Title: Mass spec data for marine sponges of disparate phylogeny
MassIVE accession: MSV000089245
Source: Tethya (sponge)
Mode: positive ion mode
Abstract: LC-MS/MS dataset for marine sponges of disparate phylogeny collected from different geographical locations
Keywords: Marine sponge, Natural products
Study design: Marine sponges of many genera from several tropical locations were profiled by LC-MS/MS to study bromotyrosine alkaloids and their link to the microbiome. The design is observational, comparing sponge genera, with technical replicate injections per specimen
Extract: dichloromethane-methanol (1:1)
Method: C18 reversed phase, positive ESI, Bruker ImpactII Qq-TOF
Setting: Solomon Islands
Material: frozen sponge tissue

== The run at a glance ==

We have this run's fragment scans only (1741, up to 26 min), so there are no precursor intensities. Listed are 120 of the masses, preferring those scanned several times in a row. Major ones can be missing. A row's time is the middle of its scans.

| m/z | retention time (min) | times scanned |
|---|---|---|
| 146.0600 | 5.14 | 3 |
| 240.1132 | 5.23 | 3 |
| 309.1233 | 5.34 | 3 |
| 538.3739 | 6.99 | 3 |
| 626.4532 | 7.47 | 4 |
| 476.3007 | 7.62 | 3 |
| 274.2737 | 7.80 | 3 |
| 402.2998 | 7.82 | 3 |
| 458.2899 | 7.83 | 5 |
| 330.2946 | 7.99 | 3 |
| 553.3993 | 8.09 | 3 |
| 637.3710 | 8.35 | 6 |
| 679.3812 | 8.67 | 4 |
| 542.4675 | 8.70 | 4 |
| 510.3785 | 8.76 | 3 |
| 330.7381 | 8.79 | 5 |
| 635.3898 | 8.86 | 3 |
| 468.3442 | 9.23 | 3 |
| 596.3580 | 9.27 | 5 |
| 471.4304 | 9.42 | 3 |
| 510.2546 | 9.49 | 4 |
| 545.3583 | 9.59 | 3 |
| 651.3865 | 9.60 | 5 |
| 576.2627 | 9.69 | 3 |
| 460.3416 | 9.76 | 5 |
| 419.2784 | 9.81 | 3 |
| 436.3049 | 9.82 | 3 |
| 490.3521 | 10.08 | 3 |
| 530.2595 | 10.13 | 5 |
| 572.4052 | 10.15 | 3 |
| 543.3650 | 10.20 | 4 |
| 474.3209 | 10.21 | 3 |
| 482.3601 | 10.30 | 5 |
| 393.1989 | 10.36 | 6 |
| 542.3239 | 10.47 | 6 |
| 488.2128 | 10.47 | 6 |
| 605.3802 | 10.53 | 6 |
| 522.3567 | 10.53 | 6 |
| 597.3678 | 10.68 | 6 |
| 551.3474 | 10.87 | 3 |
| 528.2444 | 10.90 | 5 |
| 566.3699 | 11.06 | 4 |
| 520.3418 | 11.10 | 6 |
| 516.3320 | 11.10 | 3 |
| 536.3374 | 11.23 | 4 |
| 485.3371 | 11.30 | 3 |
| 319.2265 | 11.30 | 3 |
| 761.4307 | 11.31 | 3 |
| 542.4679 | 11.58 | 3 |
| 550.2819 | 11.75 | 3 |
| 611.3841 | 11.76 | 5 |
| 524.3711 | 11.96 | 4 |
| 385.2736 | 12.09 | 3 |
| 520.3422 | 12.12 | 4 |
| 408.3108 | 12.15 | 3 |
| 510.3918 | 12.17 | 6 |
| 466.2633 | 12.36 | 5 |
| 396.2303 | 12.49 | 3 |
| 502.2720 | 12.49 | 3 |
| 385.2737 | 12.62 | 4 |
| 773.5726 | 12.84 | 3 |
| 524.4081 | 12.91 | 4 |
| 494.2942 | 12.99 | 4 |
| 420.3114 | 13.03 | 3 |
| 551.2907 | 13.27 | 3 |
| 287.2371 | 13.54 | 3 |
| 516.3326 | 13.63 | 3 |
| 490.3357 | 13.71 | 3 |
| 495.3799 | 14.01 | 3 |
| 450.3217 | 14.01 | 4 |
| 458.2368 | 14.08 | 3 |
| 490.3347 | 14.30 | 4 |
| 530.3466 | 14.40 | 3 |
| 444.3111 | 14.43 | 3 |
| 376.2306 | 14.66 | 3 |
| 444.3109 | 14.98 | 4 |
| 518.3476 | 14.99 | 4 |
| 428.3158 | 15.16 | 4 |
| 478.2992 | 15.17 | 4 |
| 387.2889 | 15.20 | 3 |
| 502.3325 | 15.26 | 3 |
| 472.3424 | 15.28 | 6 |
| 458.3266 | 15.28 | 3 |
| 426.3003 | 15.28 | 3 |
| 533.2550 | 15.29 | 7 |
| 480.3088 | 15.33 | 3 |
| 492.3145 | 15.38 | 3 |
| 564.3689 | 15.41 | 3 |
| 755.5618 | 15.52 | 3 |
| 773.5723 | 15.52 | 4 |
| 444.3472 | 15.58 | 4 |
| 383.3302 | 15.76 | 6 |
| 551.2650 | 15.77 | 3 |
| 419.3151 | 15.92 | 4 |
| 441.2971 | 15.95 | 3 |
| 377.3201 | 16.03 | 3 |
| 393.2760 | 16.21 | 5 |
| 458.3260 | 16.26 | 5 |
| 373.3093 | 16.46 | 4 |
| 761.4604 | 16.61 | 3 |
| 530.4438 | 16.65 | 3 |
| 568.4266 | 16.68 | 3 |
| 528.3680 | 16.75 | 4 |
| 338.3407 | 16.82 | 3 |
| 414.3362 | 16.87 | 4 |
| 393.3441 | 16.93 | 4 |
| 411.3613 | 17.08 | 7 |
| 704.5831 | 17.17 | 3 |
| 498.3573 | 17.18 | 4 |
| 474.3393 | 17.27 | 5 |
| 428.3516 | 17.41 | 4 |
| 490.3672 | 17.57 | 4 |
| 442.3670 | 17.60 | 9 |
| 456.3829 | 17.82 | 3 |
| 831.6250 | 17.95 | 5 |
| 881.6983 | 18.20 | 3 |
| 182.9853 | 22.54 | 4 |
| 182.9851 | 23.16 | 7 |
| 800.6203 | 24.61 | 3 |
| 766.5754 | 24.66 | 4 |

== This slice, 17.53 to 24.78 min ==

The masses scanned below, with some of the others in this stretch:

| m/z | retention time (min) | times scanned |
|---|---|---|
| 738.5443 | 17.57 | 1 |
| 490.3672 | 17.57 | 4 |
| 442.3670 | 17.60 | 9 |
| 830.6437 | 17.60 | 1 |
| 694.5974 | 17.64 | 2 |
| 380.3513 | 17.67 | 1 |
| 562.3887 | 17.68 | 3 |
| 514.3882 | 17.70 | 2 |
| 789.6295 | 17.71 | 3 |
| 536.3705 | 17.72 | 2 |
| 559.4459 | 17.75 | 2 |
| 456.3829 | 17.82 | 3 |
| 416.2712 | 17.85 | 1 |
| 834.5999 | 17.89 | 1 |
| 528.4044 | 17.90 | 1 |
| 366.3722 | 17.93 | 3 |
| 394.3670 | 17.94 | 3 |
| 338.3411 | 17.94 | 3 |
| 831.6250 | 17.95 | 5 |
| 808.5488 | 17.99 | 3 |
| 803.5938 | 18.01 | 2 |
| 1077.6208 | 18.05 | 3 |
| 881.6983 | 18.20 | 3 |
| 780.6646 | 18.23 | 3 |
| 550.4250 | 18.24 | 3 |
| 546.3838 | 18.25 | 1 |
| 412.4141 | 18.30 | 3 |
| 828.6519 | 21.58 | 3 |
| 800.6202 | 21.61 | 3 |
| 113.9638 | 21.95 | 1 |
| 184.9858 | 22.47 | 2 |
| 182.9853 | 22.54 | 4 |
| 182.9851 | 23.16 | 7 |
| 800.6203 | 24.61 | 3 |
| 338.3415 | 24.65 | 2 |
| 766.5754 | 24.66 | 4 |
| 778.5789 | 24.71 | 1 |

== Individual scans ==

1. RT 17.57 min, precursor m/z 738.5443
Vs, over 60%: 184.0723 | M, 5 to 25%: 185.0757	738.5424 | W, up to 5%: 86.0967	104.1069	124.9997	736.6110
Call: ether phosphatidylcholine; PC O-34:5; C42H76NO7P; [M+H]+.

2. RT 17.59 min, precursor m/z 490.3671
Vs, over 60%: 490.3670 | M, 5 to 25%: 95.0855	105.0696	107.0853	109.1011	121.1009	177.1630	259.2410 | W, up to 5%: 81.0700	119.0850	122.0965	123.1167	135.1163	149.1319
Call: Ion formula probably C33H48NO2+.

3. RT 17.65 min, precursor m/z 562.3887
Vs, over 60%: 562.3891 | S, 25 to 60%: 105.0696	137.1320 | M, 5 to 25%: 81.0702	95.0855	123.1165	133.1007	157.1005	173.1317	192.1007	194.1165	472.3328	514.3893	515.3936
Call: Low-mass fragments fit 133.1007 C10H13+, 105.0696 C8H9+, 95.0855 C7H11+, 81.0702 C6H9+. Candidate ion formulas, none certain: C36H52NO4+ 0.39; C29H57NO7P+ 0.24.

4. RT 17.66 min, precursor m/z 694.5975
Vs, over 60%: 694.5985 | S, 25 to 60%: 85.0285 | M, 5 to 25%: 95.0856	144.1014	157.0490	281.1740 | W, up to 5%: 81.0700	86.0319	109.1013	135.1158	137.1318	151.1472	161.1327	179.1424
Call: Ion formula probably C42H80NO6+.

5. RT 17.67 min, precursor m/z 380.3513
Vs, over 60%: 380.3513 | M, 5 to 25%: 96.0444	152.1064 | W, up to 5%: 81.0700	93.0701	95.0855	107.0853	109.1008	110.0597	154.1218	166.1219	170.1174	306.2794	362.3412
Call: Composition C24H46NO2+; not identified further.

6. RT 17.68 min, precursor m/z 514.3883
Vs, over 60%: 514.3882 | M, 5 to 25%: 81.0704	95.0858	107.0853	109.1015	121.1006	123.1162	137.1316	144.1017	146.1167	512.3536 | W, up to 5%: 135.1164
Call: Ion formula probably C32H52NO4+.

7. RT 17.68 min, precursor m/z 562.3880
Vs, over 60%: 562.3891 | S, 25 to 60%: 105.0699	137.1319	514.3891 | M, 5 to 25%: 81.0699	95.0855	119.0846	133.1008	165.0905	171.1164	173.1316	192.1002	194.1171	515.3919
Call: Low-mass fragments fit 171.1164 C13H15+, 133.1008 C10H13+, 105.0699 C8H9+, 95.0855 C7H11+, 81.0699 C6H9+. Candidate ion formulas, none certain: C36H52NO4+ 0.41; C29H57NO7P+ 0.35.

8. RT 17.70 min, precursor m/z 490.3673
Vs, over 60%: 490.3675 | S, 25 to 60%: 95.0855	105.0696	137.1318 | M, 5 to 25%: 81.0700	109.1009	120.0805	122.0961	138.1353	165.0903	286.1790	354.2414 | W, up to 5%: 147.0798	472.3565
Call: Ion formula probably C33H48NO2+.
Chance of each structure for C33H47NO2 [M+H]+: CC(=CCCC1=CC(=O)OC1NCCc1ccccc1)CCC=C(C)CCC1=C(C)CCCC1(C)C (0.10); something else (0.90)

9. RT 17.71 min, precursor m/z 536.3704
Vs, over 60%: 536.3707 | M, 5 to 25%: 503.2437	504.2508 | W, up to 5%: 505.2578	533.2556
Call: Ion formula probably C32H51NNaO4+. This ion alone may not settle the call.

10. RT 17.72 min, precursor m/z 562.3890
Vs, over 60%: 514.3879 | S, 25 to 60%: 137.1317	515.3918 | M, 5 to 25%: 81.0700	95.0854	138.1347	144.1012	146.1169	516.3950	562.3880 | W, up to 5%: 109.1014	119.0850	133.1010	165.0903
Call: Mass differences fit CH4S to 514.3879. Low-mass fragments fit 95.0854 C7H11+, 81.0700 C6H9+. Candidate ion formulas, none certain: C36H52NO4+ 0.33; C29H57NO7P+ 0.11.

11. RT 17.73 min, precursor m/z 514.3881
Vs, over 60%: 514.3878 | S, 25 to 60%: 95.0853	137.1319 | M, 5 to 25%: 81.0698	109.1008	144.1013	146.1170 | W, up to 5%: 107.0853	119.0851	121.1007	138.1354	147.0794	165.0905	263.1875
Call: Ion formula probably C32H52NO4+.

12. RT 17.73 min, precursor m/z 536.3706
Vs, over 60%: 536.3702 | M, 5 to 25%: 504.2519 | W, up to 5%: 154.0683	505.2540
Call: Ion formula probably C32H51NNaO4+. This ion alone may not settle the call.

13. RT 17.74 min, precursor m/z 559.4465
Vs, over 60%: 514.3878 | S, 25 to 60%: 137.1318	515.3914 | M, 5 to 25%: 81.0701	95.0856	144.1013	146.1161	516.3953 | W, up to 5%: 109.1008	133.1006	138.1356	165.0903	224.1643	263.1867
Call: Mass differences fit C2H7N to 514.3878. Low-mass fragments fit 95.0856 C7H11+, 81.0701 C6H9+.

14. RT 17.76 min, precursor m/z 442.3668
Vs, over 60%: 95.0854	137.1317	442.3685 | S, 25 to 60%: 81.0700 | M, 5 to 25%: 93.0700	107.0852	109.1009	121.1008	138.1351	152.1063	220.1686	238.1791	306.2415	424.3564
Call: C29H48NO2+; most likely C29H47NO2 as [M+H]+. No structure assigned.

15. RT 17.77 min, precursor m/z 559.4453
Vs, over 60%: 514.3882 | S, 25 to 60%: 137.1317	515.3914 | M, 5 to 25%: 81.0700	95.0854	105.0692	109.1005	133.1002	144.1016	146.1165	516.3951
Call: Mass differences fit C2H7N to 514.3882. Low-mass fragments fit 95.0854 C7H11+, 81.0700 C6H9+.

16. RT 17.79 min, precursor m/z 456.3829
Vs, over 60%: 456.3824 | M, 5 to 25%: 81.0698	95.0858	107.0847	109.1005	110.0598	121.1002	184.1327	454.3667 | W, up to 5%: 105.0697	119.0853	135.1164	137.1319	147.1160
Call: C30H50NO2+; most likely C30H49NO2 as [M+H]+. No structure assigned.

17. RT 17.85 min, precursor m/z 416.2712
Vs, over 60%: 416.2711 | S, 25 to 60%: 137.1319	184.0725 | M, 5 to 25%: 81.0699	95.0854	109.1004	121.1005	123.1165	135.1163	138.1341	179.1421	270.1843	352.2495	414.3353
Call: Low-mass fragments fit 95.0854 C7H11+, 81.0699 C6H9+.

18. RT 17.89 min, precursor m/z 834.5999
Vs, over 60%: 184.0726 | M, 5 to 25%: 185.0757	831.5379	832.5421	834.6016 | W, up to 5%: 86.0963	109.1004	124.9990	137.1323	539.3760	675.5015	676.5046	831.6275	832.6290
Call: Fragments are those of a phosphatidylcholine. Mass fits PC 40:6, C48H84NO8P, as [M+H]+.

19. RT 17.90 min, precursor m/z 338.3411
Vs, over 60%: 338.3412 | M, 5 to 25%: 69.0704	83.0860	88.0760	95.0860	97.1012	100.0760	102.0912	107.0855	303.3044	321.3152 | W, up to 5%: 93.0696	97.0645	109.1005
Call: [M+H]+ of C22H43NO. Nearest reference: FA 22:1 amide; the fit is partial. The chain is known only by its carbons and double bonds.

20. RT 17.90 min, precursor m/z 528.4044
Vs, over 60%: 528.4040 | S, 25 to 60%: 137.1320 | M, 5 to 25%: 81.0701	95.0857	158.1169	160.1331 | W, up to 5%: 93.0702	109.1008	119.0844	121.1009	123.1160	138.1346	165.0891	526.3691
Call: Ion formula probably C33H54NO4+.

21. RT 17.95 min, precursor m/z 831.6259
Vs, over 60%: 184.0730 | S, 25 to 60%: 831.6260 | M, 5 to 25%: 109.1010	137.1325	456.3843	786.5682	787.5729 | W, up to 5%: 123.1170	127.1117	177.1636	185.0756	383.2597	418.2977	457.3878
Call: Mass differences fit C2H7N to 786.5682. Low-mass fragments fit 109.1010 C8H13+.

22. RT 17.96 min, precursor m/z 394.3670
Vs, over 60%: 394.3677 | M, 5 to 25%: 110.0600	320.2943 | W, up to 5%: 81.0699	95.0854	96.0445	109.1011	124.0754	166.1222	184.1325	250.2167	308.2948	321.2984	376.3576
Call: Composition C25H48NO2+; not identified further.

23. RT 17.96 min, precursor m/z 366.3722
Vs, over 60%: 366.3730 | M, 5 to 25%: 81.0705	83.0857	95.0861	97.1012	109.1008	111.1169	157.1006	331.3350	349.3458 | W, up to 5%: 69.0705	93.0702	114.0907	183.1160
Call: Mass differences fit NH3 to 349.3458, H2O + NH3 to 331.3350. C24H48NO+; most likely C24H47NO as [M+H]+. No structure assigned.

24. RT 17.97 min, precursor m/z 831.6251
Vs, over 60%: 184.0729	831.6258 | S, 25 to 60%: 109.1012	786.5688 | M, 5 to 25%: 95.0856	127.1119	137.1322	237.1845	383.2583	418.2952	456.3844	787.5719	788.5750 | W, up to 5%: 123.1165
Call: Mass differences fit C2H7N to 786.5688. Low-mass fragments fit 109.1012 C8H13+, 95.0856 C7H11+.

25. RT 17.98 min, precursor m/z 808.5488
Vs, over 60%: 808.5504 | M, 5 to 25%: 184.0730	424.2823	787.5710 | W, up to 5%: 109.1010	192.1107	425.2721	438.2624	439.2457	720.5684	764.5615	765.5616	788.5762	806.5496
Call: Mass differences fit CO2 to 764.5615. Ion formula probably C45H79NO9P+.

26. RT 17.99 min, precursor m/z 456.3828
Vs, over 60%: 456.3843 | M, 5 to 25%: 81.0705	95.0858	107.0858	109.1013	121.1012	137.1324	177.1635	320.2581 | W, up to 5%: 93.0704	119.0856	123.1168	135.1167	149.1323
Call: Composition C30H50NO2+; not identified further. Likely class: Prenol lipids.

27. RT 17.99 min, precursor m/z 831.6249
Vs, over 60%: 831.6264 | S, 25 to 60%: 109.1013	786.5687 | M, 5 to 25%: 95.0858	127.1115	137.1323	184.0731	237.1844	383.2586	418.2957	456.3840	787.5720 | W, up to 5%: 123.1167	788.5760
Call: Mass differences fit C2H7N to 786.5687. Low-mass fragments fit 109.1013 C8H13+, 95.0858 C7H11+.

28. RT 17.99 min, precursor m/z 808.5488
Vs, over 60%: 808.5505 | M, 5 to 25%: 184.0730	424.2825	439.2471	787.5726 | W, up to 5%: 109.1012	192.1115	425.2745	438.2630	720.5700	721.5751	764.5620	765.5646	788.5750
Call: Mass differences fit CO2 to 764.5620. Ion formula probably C45H79NO9P+.

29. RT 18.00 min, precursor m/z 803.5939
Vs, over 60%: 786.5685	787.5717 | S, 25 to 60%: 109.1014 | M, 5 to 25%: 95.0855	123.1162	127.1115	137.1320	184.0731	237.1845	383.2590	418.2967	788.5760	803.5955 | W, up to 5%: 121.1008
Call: Mass differences fit NH3 to 786.5685. Low-mass fragments fit 109.1014 C8H13+, 95.0855 C7H11+.

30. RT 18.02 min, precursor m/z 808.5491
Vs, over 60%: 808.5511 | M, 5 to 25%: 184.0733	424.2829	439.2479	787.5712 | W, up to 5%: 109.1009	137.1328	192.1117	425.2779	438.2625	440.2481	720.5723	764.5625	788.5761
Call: Mass differences fit CO2 to 764.5625. Ion formula probably C45H79NO9P+.

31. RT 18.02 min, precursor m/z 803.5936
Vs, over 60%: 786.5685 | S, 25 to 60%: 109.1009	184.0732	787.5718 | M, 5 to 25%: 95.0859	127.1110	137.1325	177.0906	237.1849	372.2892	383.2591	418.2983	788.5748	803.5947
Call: Mass differences fit NH3 to 786.5685. Low-mass fragments fit 109.1009 C8H13+, 95.0859 C7H11+.

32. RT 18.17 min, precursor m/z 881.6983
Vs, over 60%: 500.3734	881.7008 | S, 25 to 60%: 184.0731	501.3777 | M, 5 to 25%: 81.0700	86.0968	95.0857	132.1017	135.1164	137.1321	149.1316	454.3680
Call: Low-mass fragments fit 95.0857 C7H11+, 86.0968 C5H12N+, 81.0700 C6H9+.

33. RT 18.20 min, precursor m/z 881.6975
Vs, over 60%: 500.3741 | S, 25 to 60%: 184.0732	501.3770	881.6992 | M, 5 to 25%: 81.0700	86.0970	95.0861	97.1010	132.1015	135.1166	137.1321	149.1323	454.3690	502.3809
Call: Low-mass fragments fit 149.1323 C11H17+, 97.1010 C7H13+, 95.0861 C7H11+, 86.0970 C5H12N+, 81.0700 C6H9+.

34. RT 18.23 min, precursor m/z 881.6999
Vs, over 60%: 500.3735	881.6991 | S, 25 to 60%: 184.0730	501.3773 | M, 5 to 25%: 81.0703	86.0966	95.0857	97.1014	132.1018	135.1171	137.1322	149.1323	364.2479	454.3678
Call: Low-mass fragments fit 149.1323 C11H17+, 97.1014 C7H13+, 95.0857 C7H11+, 86.0966 C5H12N+, 81.0703 C6H9+.

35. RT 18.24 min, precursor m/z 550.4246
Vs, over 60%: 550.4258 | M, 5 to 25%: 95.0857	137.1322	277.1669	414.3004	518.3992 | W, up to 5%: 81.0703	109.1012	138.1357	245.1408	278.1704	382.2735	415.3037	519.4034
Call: Mass differences fit CH4O to 518.3992. C36H56NO3+; most likely C36H55NO3 as [M+H]+. No structure assigned.

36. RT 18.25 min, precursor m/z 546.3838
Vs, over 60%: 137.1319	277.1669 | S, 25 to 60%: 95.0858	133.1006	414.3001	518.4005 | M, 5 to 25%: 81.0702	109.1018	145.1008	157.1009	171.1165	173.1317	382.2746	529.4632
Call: Low-mass fragments fit 171.1165 C13H15+, 133.1006 C10H13+, 109.1018 C8H13+, 95.0858 C7H11+, 81.0702 C6H9+. Candidate ion formulas, none certain: C29H56NO6S+ 0.09.

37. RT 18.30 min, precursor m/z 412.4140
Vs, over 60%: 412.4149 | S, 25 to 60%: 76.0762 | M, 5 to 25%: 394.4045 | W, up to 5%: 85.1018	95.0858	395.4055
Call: C26H54NO2+; most likely C26H53NO2 as [M+H]+. No structure assigned.
Chance of each structure for C26H53NO2 [M+H]+: N-(3-hydroxypropyl)tricosanamide, CCCCCCCCCCCCCCCCCCCCCCC(=O)NCCCO (0.43); N-(2-hydroxypropyl)tricosanamide, CCCCCCCCCCCCCCCCCCCCCCC(=O)NCC(C)O (0.19); something else (0.38)

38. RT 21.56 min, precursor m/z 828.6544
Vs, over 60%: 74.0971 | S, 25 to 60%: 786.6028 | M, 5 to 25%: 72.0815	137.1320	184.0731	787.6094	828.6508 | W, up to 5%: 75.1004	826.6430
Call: Mass differences fit C3H6 to 786.6028. Low-mass fragments fit 74.0971 C4H12N+, 72.0815 C4H10N+.

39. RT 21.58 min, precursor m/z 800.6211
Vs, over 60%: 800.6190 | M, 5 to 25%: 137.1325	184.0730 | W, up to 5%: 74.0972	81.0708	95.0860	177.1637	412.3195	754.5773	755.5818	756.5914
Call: Mass differences fit C2H6O to 754.5773. Low-mass fragments fit 95.0860 C7H11+, 81.0708 C6H9+, 74.0972 C4H12N+.

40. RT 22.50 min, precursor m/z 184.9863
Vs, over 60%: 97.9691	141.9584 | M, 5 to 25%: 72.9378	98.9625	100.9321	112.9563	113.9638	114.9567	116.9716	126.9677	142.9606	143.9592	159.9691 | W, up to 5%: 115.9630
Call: Likely inorganic or metal-containing ion.

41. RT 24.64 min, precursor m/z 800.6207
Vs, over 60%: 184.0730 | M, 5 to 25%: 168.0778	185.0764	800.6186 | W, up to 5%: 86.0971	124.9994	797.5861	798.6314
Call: C45H87NO8P+; most likely C45H86NO8P as [M+H]+. No structure assigned.

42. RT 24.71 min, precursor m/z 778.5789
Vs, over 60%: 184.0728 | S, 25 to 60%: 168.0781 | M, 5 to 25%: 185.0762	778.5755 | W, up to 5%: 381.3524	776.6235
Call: Ion formula probably C45H81NO7P+.

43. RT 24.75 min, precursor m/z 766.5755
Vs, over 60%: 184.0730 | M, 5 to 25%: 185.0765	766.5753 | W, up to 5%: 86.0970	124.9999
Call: Level 3: PC O-36:5 | C44H80NO7P | [M+H]+.

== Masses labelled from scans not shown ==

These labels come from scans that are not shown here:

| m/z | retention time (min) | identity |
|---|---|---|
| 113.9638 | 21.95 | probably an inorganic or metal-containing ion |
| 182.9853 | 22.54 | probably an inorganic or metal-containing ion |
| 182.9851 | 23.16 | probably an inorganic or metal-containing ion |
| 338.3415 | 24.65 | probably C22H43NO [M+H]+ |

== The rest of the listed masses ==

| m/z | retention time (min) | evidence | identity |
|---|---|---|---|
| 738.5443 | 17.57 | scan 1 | PC O-34:5, C42H76NO7P [M+H]+ |
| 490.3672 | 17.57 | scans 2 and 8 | tentatively C33H48NO2+ |
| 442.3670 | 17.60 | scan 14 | probably C29H47NO2 [M+H]+ |
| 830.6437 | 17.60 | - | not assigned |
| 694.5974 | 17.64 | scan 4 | tentatively C42H80NO6+ |
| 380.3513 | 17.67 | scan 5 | C24H46NO2+ |
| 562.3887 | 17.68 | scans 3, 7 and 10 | not assigned |
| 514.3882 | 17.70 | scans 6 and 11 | tentatively C32H52NO4+ |
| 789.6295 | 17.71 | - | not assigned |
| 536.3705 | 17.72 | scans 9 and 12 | tentatively C32H51NNaO4+ |
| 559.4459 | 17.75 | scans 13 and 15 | not assigned |
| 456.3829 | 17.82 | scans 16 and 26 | probably C30H49NO2 [M+H]+ |
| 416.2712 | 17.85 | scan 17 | not assigned |
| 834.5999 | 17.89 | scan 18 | PC 40:6, C48H84NO8P [M+H]+ |
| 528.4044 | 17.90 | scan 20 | tentatively C33H54NO4+ |
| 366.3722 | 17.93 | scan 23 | probably C24H47NO [M+H]+ |
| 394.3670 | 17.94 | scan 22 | C25H48NO2+ |
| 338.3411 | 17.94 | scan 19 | tentatively FA 22:1 amide or an isomer, C22H43NO [M+H]+, usually a lab contaminant |
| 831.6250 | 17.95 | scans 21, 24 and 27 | not assigned |
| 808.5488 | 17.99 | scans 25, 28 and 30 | tentatively C45H79NO9P+ |
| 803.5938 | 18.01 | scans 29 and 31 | not assigned |
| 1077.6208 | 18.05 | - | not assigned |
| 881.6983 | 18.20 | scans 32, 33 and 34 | not assigned |
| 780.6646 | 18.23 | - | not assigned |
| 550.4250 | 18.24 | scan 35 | probably C36H55NO3 [M+H]+ |
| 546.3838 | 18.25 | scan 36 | not assigned |
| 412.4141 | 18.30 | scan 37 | probably C26H53NO2 [M+H]+ |
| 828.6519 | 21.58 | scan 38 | not assigned |
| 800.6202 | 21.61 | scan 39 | not assigned |
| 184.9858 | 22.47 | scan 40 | probably an inorganic or metal-containing ion |
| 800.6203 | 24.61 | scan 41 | probably C45H86NO8P [M+H]+ |
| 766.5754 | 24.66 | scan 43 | PC O-36:5, C44H80NO7P [M+H]+ |
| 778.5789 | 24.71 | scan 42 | tentatively C45H81NO7P+ |